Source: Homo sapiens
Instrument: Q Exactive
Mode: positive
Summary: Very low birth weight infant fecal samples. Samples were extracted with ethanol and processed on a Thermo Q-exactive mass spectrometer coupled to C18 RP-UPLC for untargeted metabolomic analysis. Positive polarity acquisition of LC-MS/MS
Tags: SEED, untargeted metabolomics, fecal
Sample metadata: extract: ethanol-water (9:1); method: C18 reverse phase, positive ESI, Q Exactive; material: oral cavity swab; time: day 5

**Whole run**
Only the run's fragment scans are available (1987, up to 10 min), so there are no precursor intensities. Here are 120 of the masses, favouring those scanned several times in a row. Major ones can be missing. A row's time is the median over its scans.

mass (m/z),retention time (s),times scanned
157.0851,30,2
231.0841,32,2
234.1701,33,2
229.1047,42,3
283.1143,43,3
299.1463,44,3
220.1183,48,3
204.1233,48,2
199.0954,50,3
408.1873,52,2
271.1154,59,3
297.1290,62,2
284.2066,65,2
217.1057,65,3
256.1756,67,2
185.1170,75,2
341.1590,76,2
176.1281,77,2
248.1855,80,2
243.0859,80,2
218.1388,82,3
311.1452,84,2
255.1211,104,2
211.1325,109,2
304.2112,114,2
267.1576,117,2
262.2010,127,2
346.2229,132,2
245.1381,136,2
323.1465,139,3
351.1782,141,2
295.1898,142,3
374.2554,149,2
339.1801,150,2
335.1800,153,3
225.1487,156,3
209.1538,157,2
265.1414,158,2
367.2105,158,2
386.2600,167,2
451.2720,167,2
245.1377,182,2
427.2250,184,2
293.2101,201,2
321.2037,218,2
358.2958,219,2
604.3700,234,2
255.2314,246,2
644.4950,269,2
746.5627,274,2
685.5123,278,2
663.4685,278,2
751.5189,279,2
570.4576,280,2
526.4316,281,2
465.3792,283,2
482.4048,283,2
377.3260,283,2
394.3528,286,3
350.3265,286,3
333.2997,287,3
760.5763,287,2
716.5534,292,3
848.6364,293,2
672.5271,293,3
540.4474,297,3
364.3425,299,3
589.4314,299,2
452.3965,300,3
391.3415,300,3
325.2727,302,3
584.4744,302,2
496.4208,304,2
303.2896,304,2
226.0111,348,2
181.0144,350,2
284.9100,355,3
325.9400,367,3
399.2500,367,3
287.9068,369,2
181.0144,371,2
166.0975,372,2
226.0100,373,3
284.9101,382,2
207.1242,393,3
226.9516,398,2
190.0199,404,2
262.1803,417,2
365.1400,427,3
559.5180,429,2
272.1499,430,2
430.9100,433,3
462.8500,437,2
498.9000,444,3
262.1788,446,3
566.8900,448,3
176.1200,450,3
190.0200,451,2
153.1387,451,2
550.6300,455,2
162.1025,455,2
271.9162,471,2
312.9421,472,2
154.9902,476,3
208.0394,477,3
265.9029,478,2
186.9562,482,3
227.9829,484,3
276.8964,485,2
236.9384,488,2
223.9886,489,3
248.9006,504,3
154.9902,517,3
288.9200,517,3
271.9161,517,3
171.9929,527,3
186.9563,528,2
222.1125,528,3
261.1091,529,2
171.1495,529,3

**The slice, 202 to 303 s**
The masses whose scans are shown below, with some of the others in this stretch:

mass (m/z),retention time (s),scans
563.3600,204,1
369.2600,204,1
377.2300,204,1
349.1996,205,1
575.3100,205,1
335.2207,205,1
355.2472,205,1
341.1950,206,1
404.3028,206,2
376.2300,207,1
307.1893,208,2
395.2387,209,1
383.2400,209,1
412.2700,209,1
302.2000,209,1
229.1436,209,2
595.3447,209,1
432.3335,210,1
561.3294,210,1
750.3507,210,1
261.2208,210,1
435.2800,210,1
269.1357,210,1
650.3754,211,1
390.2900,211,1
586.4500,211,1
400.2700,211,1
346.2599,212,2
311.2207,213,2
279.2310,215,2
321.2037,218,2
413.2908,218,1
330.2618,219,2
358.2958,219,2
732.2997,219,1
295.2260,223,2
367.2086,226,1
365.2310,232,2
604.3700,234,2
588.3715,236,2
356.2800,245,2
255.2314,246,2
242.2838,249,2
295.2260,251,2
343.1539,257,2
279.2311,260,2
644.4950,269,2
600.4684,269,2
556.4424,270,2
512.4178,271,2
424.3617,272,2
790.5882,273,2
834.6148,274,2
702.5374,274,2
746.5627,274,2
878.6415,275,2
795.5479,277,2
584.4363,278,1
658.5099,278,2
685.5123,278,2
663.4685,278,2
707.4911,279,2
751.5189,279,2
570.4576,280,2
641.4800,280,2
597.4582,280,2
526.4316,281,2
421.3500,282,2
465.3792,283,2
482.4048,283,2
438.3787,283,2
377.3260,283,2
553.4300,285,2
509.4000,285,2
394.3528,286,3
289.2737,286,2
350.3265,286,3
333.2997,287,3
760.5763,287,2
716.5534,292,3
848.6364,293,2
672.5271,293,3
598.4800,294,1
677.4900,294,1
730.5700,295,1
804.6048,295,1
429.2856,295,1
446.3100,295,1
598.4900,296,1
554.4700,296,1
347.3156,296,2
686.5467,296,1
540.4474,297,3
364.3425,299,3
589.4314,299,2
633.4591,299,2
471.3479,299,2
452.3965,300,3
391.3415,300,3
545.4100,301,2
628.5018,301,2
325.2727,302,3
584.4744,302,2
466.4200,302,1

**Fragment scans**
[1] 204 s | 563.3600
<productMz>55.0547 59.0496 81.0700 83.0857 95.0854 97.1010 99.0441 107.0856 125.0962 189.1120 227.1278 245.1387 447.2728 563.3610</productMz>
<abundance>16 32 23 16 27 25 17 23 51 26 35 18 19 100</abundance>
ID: By mass alone: 107.0856 C8H11+, 97.1010 C7H13+, 95.0854 C7H11+, 81.0700 C6H9+, 59.0496 C3H7O+. Candidate ion formulas, none certain: C32H51O8+, score 0.21. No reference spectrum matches.

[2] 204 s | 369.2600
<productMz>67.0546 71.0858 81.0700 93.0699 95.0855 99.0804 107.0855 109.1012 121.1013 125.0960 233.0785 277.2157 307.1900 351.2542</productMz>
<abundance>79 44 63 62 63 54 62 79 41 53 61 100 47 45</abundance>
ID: By mass alone: 109.1012 C8H13+, 107.0855 C8H11+, 95.0855 C7H11+, 81.0700 C6H9+, 67.0546 C5H7+. No formula scored well. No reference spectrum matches.

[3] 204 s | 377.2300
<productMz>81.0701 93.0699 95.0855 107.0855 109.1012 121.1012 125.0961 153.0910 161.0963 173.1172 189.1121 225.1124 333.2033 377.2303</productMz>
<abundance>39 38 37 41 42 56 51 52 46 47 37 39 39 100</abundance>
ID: Fragments: 153.0910 C9H13O2+, 125.0961 C8H13O+, 121.1012 C9H13+. Ion C20H34NaO5+, likely [M+Na]+ of C20H34O5; structure open. Estimated probability 0.75.

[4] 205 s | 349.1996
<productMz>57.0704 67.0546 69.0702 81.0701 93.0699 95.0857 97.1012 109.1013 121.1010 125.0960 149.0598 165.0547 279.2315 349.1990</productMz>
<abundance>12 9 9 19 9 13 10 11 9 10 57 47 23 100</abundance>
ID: Tentative composition C20H29O5+. This scan alone may not settle the call. Estimated probability 0.76.

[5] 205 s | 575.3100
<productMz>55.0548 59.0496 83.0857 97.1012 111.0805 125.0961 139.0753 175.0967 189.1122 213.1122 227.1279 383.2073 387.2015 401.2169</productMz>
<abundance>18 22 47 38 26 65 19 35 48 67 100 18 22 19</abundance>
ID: Tentative composition C28H47O12+.

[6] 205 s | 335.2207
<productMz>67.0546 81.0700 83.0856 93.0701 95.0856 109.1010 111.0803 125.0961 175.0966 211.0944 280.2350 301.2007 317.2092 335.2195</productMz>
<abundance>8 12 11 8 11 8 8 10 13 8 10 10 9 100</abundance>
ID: Neutral losses: H2O to 317.2092. Assigned ions: 175.0966 C8H15O4+, 95.0856 C7H11+, 81.0700 C6H9+. Tentative composition C18H32NaO4+. Estimated probability 0.88.

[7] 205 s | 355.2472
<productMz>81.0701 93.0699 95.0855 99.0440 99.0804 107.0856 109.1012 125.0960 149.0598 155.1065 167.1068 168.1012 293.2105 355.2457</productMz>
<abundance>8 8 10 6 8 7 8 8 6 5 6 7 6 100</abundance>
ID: Appears at about the same time as scan 3, and the two masses fit one molecule, C20H34O5, as [M+Na]+ there and [M+H]+ here. The ion is then C20H35O5+.

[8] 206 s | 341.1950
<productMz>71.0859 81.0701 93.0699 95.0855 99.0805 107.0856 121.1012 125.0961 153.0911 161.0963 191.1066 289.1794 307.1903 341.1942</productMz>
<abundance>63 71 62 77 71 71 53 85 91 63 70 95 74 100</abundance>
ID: Tentative composition C18H29O6+. This scan alone may not settle the call. Estimated probability 0.87.

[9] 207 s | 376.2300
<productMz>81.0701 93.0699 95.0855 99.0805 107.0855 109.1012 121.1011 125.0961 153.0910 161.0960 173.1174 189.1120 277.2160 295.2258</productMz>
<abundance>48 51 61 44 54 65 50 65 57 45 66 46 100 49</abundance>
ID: Tentative composition C18H34NO7+. This scan alone may not settle the call. Estimated probability 0.64.

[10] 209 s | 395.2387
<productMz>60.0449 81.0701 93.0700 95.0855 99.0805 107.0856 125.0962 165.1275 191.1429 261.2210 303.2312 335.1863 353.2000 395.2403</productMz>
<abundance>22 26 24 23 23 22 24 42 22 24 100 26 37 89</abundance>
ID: By mass alone: 107.0856 C8H11+, 95.0855 C7H11+, 93.0700 C7H9+, 81.0701 C6H9+, 60.0449 C2H6NO+. No formula scored well. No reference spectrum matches.

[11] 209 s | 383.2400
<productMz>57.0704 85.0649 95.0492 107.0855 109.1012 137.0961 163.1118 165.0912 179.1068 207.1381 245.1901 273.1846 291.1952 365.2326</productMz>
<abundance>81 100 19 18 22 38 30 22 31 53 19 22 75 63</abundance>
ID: Tentative composition C21H35O6+. This scan alone may not settle the call. Estimated probability 0.76.

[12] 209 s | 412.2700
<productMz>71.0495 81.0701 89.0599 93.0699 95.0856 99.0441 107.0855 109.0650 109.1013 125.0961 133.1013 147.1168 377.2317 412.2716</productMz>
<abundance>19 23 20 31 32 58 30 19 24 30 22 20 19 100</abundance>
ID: Neutral losses: H2O + NH3 to 377.2317. Candidate ion formulas, none certain: C22H38NO6+, score 0.66. Assuming C22H38NO6+: peaks explained: 125.0961 C8H13O+, 99.0441 C5H7O2+, 95.0856 C7H11+, 93.0699 C7H9+. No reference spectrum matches.

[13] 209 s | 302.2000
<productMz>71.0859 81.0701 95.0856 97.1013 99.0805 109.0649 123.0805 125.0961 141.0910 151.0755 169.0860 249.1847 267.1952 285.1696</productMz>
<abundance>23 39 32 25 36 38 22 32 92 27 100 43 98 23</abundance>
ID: By mass alone: 97.1013 C7H13+, 95.0856 C7H11+, 81.0701 C6H9+, 71.0859 C5H11+. No formula scored well. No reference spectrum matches.

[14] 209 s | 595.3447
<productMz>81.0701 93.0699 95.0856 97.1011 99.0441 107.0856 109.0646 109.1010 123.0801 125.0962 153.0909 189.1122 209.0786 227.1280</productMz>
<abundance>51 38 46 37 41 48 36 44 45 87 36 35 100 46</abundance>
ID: Tentative composition C32H51O10+. This scan alone may not settle the call. Estimated probability 0.62.

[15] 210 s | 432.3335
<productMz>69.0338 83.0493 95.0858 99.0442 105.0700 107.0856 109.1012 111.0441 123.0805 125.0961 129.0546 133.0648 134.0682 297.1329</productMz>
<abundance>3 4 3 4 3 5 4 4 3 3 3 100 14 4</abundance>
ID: Tentative composition C23H46NO6+. This spectrum alone may not be enough to confirm it. Estimated probability 0.53.

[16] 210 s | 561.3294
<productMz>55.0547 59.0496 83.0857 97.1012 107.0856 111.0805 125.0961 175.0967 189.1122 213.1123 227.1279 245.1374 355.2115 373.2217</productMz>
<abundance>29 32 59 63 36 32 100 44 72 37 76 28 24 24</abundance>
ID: Assigned product ions: 227.1279 C12H19O4+, 125.0961 C8H13O+. Tentative composition C28H49O11+.

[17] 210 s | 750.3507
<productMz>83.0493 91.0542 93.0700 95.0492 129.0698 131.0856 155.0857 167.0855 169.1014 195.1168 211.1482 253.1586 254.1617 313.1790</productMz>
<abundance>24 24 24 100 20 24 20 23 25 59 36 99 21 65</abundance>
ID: Peaks explained: 253.1586 C18H21O+, 95.0492 C6H7O+. Ion C34H56NO17+, likely [M+NH4]+ of C34H52O17; structure open. Estimated probability 0.75.

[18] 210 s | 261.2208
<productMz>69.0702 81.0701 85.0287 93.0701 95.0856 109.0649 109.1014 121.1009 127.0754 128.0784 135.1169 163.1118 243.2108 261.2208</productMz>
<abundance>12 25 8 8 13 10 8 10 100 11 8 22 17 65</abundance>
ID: Neutral losses: H2O to 243.2108. Assigned ions: 163.1118 C11H15O+, 81.0701 C6H9+. Ion formula C18H29O+; adduct and structure open.

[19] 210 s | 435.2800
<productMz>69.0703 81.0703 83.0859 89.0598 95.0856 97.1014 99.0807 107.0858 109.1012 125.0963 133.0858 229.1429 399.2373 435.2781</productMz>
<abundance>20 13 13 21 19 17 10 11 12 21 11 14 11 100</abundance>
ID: By mass alone: 97.1014 C7H13+, 95.0856 C7H11+, 89.0598 C4H9O2+, 81.0703 C6H9+, 69.0703 C5H9+. No formula scored well. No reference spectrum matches.

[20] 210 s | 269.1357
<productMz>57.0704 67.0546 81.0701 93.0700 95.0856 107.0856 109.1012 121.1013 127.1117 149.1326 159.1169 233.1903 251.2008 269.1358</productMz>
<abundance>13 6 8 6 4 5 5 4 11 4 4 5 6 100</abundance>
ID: Fragment formulas: 127.1117 C8H15O+, 57.0704 C4H9+. Tentative composition C12H22NaO5+. Estimated probability 0.59.

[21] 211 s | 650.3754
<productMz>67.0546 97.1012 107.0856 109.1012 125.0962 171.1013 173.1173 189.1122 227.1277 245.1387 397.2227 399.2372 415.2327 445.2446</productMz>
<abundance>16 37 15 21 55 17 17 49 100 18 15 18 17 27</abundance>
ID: Peaks explained: 227.1277 C12H19O4+, 125.0962 C8H13O+. Tentative composition C31H56NO13+.

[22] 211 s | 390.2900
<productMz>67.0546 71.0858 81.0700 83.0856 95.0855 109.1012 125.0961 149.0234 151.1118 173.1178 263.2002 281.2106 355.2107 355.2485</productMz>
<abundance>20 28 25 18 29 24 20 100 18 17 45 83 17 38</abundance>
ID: By mass alone: 109.1012 C8H13+, 95.0855 C7H11+, 81.0700 C6H9+, 71.0858 C5H11+, 67.0546 C5H7+. No formula scored well. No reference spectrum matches.

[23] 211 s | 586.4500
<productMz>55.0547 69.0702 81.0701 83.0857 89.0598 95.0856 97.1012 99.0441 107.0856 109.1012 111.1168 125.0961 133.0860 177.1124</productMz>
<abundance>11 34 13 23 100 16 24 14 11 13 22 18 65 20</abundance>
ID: Ion C29H64NO10+, likely [M+NH4]+ of C29H60O10; structure open. Estimated probability 0.95.
Chance of each structure for C29H60O10 [M+NH4]+:
CCCCCCCCCCCC(O)COCCOCCOCCOCCOCCOCCOCCOCCO (in silico), p=0.11
CCCCCCCCCCCOCCOCCOCCOCCOCCOCCOCCOCCOCCO, p=0.05
not listed, p=0.84

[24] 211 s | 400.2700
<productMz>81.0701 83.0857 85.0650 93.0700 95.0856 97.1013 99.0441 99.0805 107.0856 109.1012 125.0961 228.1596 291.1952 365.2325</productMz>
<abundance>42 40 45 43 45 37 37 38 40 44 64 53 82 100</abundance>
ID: Neutral losses: H2O + NH3 to 365.2325. Assigned product ions: 365.2325 C21H33O5+, 291.1952 C18H27O3+, 125.0961 C8H13O+. Tentative composition C21H38NO6+. Estimated probability 0.81.

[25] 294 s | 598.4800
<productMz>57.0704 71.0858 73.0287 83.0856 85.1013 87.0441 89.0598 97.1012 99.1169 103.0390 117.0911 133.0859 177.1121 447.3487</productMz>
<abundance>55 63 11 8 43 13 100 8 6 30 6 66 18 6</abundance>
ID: By mass alone: 103.0390 C4H7O3+, 89.0598 C4H9O2+, 85.1013 C6H13+, 71.0858 C5H11+, 57.0704 C4H9+. No formula scored well. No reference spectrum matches.

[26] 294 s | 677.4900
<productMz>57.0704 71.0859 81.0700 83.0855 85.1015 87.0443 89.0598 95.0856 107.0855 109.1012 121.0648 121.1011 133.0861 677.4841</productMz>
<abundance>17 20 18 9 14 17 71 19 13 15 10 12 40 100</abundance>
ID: By mass alone: 95.0856 C7H11+, 89.0598 C4H9O2+, 81.0700 C6H9+, 71.0859 C5H11+, 57.0704 C4H9+. No formula scored well. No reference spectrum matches.

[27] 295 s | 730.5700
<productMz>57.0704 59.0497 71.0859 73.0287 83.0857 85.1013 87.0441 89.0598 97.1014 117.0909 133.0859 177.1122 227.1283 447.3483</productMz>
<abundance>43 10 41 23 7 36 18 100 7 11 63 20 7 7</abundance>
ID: Assigned product ions: 133.0859 C6H13O3+, 89.0598 C4H9O2+, 57.0704 C4H9+. Tentatively CCCCCCCCCCCCCCCOCCOCCOCCOCCOCCOCCOCCOCCOCCOCCOCCO or a related isomer (C37H76O12, [M+NH4]+). Estimated probability 0.51.

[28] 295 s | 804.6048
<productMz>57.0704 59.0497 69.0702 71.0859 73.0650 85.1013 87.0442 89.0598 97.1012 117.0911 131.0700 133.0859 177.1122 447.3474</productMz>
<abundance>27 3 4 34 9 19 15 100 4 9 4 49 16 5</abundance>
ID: Fragment formulas: 133.0859 C6H13O3+, 89.0598 C4H9O2+, 71.0859 C5H11+, 57.0704 C4H9+. Tentatively CCCCCCCCCCCCCCOCCOCCOCCOCCOCCOCCOCCOCCOCCOCCOCCOCCOCCO or a related isomer (C40H82O14, [M+NH4]+). Estimated probability 0.52.

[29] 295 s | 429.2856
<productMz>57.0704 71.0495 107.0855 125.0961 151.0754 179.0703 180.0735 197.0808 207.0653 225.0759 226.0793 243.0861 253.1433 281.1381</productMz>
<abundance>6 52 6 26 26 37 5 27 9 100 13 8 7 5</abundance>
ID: Fragment formulas: 225.0759 C11H13O5+, 197.0808 C10H13O4+, 179.0703 C10H11O3+, 71.0495 C4H7O+. Ion C23H41O7+, likely [M+H]+ of C23H40O7; structure open. Estimated probability 0.89.

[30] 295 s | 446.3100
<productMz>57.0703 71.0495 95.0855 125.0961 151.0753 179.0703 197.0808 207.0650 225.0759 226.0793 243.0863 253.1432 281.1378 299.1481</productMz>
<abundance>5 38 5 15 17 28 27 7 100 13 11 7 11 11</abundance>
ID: Appears at about the same time as scan 29, and together they fit one molecule, C23H40O7, as [M+H]+ there and [M+NH4]+ here. The ion is then C23H44NO7+.

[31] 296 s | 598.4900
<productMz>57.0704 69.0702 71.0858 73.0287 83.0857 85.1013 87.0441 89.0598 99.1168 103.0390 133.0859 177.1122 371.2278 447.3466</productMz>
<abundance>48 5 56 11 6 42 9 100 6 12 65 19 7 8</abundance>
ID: Tentatively CCCCCCCCCCCCCCCOCCOCCOCCOCCOCCOCCOCCOCCO or a related isomer (C31H64O9, [M+NH4]+). Estimated probability 0.64. Likely class: Organooxygen compounds.

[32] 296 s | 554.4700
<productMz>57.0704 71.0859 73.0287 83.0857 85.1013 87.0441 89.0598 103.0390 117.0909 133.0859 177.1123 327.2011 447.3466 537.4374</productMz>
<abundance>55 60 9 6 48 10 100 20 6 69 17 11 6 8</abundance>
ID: By mass alone: 103.0390 C4H7O3+, 89.0598 C4H9O2+, 85.1013 C6H13+, 71.0859 C5H11+, 57.0704 C4H9+. No formula scored well. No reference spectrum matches.

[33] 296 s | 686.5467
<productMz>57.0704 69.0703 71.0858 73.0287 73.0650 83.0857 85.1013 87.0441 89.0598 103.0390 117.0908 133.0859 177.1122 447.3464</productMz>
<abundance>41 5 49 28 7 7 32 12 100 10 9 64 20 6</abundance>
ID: Fragment formulas: 133.0859 C6H13O3+, 89.0598 C4H9O2+, 71.0858 C5H11+, 57.0704 C4H9+. Tentatively CCCCCCCCCCCCCCCOCCOCCOCCOCCOCCOCCOCCOCCOCCOCCO or a related isomer (C35H72O11, [M+NH4]+). Estimated probability 0.53.
Chance of each structure for C35H72O11 [M+NH4]+:
CCCCCCCCCCCCCCCOCCOCCOCCOCCOCCOCCOCCOCCOCCOCCO, p=0.40
not listed, p=0.60

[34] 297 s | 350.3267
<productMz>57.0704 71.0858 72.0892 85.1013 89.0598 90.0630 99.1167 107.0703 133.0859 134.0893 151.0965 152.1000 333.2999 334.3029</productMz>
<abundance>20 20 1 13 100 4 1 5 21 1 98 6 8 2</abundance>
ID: Peaks explained: 151.0965 C6H15O4+, 85.1013 C6H13+, 71.0858 C5H11+, 57.0704 C4H9+. Tentatively 2-[2-(2-tridecoxyethoxy)ethoxy]ethanol, CCCCCCCCCCCCCOCCOCCOCCO or a related isomer (C19H40O4, [M+NH4]+). Estimated probability 0.59. Likely class: Organooxygen compounds.

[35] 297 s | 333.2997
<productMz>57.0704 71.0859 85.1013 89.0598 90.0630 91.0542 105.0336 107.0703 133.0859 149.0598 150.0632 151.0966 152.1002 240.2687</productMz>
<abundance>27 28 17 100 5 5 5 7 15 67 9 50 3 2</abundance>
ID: Comes out with scan 34, and together they fit one molecule, C19H40O4, as [M+NH4]+ there and [M+H]+ here. Fragments: 151.0966 C6H15O4+, 71.0859 C5H11+, 57.0704 C4H9+. Tentatively 2-[2-(2-tridecoxyethoxy)ethoxy]ethanol, CCCCCCCCCCCCCOCCOCCOCCO or a related isomer (C19H40O4, [M+H]+). Estimated probability 0.51. Likely class: Organooxygen compounds.
Chance of each structure for C19H40O4 [M+H]+:
2-[2-(2-tridecoxyethoxy)ethoxy]ethanol, CCCCCCCCCCCCCOCCOCCOCCO, p=0.41
not listed, p=0.59

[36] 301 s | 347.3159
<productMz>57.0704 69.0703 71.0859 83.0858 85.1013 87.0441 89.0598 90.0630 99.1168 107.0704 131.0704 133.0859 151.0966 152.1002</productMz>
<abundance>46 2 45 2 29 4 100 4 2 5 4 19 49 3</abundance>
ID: Peaks explained: 151.0966 C6H15O4+, 57.0704 C4H9+. [M+H]+ of C20H42O4; probably 2-[2-(2-tetradecoxyethoxy)ethoxy]ethanol, CCCCCCCCCCCCCCOCCOCCOCCO or a near isomer. Estimated probability 0.71.

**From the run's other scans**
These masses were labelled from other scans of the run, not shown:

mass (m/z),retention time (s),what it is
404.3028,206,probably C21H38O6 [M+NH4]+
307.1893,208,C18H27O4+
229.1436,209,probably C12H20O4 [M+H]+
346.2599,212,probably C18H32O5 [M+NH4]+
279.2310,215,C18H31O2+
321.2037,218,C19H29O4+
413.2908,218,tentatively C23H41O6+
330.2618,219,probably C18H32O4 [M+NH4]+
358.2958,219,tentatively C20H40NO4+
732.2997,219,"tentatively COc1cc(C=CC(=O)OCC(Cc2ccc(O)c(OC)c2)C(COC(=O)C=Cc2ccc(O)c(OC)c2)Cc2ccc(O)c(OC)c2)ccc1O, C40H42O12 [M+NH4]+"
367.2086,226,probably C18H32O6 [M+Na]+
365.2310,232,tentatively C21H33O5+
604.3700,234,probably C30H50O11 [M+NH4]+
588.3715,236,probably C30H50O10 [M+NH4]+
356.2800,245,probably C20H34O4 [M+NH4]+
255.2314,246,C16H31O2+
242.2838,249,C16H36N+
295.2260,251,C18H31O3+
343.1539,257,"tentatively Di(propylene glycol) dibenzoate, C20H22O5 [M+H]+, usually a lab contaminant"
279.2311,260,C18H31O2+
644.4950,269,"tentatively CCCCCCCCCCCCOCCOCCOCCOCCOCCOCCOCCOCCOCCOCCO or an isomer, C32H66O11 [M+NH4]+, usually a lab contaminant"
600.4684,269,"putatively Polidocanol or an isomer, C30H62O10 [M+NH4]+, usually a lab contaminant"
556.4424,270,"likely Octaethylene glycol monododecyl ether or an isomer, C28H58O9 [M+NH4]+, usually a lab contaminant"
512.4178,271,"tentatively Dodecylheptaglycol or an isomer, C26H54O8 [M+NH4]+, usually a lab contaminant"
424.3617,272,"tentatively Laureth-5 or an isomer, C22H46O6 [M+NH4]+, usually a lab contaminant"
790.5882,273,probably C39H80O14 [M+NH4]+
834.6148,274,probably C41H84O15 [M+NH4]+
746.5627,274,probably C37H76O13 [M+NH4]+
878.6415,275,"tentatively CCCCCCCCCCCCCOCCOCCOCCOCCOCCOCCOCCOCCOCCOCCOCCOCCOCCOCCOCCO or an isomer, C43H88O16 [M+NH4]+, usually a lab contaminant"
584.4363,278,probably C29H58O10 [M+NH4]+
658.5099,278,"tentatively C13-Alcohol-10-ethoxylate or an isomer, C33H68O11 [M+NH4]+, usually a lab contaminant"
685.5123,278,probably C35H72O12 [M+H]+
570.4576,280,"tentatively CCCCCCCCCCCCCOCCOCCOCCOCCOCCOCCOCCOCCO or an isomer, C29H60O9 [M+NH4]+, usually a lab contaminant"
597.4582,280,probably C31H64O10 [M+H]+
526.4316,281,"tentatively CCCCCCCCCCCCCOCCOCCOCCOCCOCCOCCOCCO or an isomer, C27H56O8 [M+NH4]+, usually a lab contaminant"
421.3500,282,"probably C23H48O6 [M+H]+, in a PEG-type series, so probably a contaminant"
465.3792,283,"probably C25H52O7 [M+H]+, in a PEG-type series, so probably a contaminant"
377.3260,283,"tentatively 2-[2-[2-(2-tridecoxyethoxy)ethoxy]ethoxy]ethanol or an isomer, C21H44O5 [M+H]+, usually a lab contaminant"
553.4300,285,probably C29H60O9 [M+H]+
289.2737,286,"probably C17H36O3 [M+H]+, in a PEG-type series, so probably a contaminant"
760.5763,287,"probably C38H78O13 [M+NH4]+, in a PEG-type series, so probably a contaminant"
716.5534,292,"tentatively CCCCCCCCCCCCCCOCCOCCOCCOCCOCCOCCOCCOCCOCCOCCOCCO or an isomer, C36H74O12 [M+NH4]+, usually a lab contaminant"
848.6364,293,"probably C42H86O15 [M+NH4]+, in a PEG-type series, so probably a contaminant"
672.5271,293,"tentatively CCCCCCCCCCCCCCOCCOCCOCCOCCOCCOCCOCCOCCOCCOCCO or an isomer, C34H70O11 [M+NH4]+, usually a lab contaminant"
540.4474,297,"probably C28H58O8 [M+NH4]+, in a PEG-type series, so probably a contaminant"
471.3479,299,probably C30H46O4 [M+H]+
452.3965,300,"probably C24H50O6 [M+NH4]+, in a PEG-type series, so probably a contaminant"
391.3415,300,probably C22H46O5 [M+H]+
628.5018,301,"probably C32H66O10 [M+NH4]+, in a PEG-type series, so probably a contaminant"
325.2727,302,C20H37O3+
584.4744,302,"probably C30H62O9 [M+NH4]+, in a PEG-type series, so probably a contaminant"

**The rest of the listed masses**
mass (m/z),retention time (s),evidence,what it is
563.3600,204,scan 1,unknown
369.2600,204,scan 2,unknown
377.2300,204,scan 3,probably C20H34O5 [M+Na]+
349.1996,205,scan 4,tentatively C20H29O5+
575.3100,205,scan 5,tentatively C28H47O12+
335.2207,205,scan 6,tentatively C18H32NaO4+
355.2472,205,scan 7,tentatively C20H35O5+
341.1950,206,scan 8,tentatively C18H29O6+
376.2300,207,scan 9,tentatively C18H34NO7+
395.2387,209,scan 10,unknown
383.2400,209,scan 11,tentatively C21H35O6+
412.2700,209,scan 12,unknown
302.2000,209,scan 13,unknown
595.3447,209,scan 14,tentatively C32H51O10+
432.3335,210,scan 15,tentatively C23H46NO6+
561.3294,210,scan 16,tentatively C28H49O11+
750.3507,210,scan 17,probably C34H52O17 [M+NH4]+
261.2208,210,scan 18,probably C18H29O+
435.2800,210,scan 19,unknown
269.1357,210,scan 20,tentatively C12H22NaO5+
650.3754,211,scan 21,tentatively C31H56NO13+
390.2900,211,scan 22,unknown
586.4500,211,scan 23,probably C29H60O10 [M+NH4]+
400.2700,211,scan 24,tentatively C21H38NO6+
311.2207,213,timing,probably [M+H-H2O]+ of the molecule that gives 346.2599 (C18H32O5)
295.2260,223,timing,probably [M+H-H2O]+ of the molecule that gives 330.2618 (C18H32O4)
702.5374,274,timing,probably [M+NH4]+ of the molecule that gives 685.5123 (C35H72O12)
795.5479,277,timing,probably [M+Na]+ of the molecule that gives 790.5882 (C39H80O14)
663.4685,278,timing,"probably [M+Na]+ of the molecule that gives 658.5099 (tentatively C13-Alcohol-10-ethoxylate or an isomer), usually a lab contaminant"
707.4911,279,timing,probably [M+Na]+ of the molecule that gives 685.5123 (C35H72O12)
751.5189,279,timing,probably [M+Na]+ of the molecule that gives 746.5627 (C37H76O13)
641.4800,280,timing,"probably [M+H]+ of the molecule that gives 658.5099 (tentatively C13-Alcohol-10-ethoxylate or an isomer), usually a lab contaminant"
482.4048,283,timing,"probably [M+NH4]+ of the molecule that gives 465.3792 (C25H52O7), in a PEG-type series, so probably a contaminant"
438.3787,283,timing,"probably [M+NH4]+ of the molecule that gives 421.3500 (C23H48O6), in a PEG-type series, so probably a contaminant"
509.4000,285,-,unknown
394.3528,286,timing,"probably [M+NH4]+ of the molecule that gives 377.3260 (C21H44O5), usually a lab contaminant"
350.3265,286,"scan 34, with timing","probably [M+NH4]+ of the molecule that gives 333.2997 (tentatively 2-[2-(2-tridecoxyethoxy)ethoxy]ethanol or an isomer), usually a lab contaminant"
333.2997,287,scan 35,"tentatively 2-[2-(2-tridecoxyethoxy)ethoxy]ethanol or an isomer, C19H40O4 [M+H]+, usually a lab contaminant"
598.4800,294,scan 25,unknown
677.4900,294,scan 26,unknown
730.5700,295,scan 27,"tentatively CCCCCCCCCCCCCCCOCCOCCOCCOCCOCCOCCOCCOCCOCCOCCOCCO or an isomer, C37H76O12 [M+NH4]+, usually a lab contaminant"
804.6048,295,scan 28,"tentatively CCCCCCCCCCCCCCOCCOCCOCCOCCOCCOCCOCCOCCOCCOCCOCCOCCOCCO or an isomer, C40H82O14 [M+NH4]+, usually a lab contaminant"
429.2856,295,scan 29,probably C23H40O7 [M+H]+
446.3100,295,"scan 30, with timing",probably [M+NH4]+ of the molecule that gives 429.2856 (C23H40O7)
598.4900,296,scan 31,"tentatively CCCCCCCCCCCCCCCOCCOCCOCCOCCOCCOCCOCCOCCO or an isomer, C31H64O9 [M+NH4]+, usually a lab contaminant"
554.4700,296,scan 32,unknown
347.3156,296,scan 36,"likely 2-[2-(2-tetradecoxyethoxy)ethoxy]ethanol or an isomer, C20H42O4 [M+H]+, usually a lab contaminant"
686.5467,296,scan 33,"tentatively CCCCCCCCCCCCCCCOCCOCCOCCOCCOCCOCCOCCOCCOCCOCCO or an isomer, C35H72O11 [M+NH4]+, usually a lab contaminant"
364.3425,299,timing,"probably [M+NH4]+ of the molecule that gives 347.3156 (likely 2-[2-(2-tetradecoxyethoxy)ethoxy]ethanol or an isomer), usually a lab contaminant"
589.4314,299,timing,"probably [M+Na]+ of the molecule that gives 584.4744 (C30H62O9), in a PEG-type series, so probably a contaminant"
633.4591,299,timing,"probably [M+Na]+ of the molecule that gives 628.5018 (C32H66O10), in a PEG-type series, so probably a contaminant"
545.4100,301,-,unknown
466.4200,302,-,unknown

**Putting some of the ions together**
- At 212 s, 2 masses probably come from one molecule, C18H32O5: 346.2599 [M+NH4]+ and 311.2207 [M+H-H2O]+.
- At 219 s, 2 masses probably come from one molecule, C18H32O4: 330.2618 [M+NH4]+ and 295.2260 [M+H-H2O]+.
- At 273 s, 2 masses probably come from one molecule, C39H80O14: 790.5882 [M+NH4]+ and 795.5479 [M+Na]+.
- At 274 s, 2 masses probably come from one molecule, C37H76O13: 746.5627 [M+NH4]+ and 751.5189 [M+Na]+.
- At 278 s, 3 masses probably come from one molecule, tentatively C13-Alcohol-10-ethoxylate or an isomer (C33H68O11), usually a lab contaminant: 658.5099 [M+NH4]+, 641.4800 [M+H]+ and 663.4685 [M+Na]+.
- At 278 s, 3 masses probably come from one molecule, C35H72O12: 685.5123 [M+H]+, 707.4911 [M+Na]+ and 702.5374 [M+NH4]+.
- At 282 s, 2 masses probably come from one molecule, C23H48O6, in a PEG-type series, so probably a contaminant: 421.3500 [M+H]+ and 438.3787 [M+NH4]+.
- At 283 s, 2 masses probably come from one molecule, C25H52O7, in a PEG-type series, so probably a contaminant: 465.3792 [M+H]+ and 482.4048 [M+NH4]+.
- At 283 s, 2 masses probably come from one molecule, tentatively 2-[2-[2-(2-tridecoxyethoxy)ethoxy]ethoxy]ethanol or an isomer (C21H44O5), usually a lab contaminant: 377.3260 [M+H]+ and 394.3528 [M+NH4]+.
- At 287 s, 2 masses probably come from one molecule, tentatively 2-[2-(2-tridecoxyethoxy)ethoxy]ethanol or an isomer (C19H40O4), usually a lab contaminant: 333.2997 [M+H]+ and 350.3265 [M+NH4]+.
- At 295 s, 2 masses probably come from one molecule, C23H40O7: 429.2856 [M+H]+ and 446.3100 [M+NH4]+.
- At 296 s, 2 masses probably come from one molecule, likely 2-[2-(2-tetradecoxyethoxy)ethoxy]ethanol or an isomer (C20H42O4), usually a lab contaminant: 347.3156 [M+H]+ and 364.3425 [M+NH4]+.
- At 301 s, 2 masses probably come from one molecule, C32H66O10, in a PEG-type series, so probably a contaminant: 628.5018 [M+NH4]+ and 633.4591 [M+Na]+.
- At 302 s, 2 masses probably come from one molecule, C30H62O9, in a PEG-type series, so probably a contaminant: 584.4744 [M+NH4]+ and 589.4314 [M+Na]+.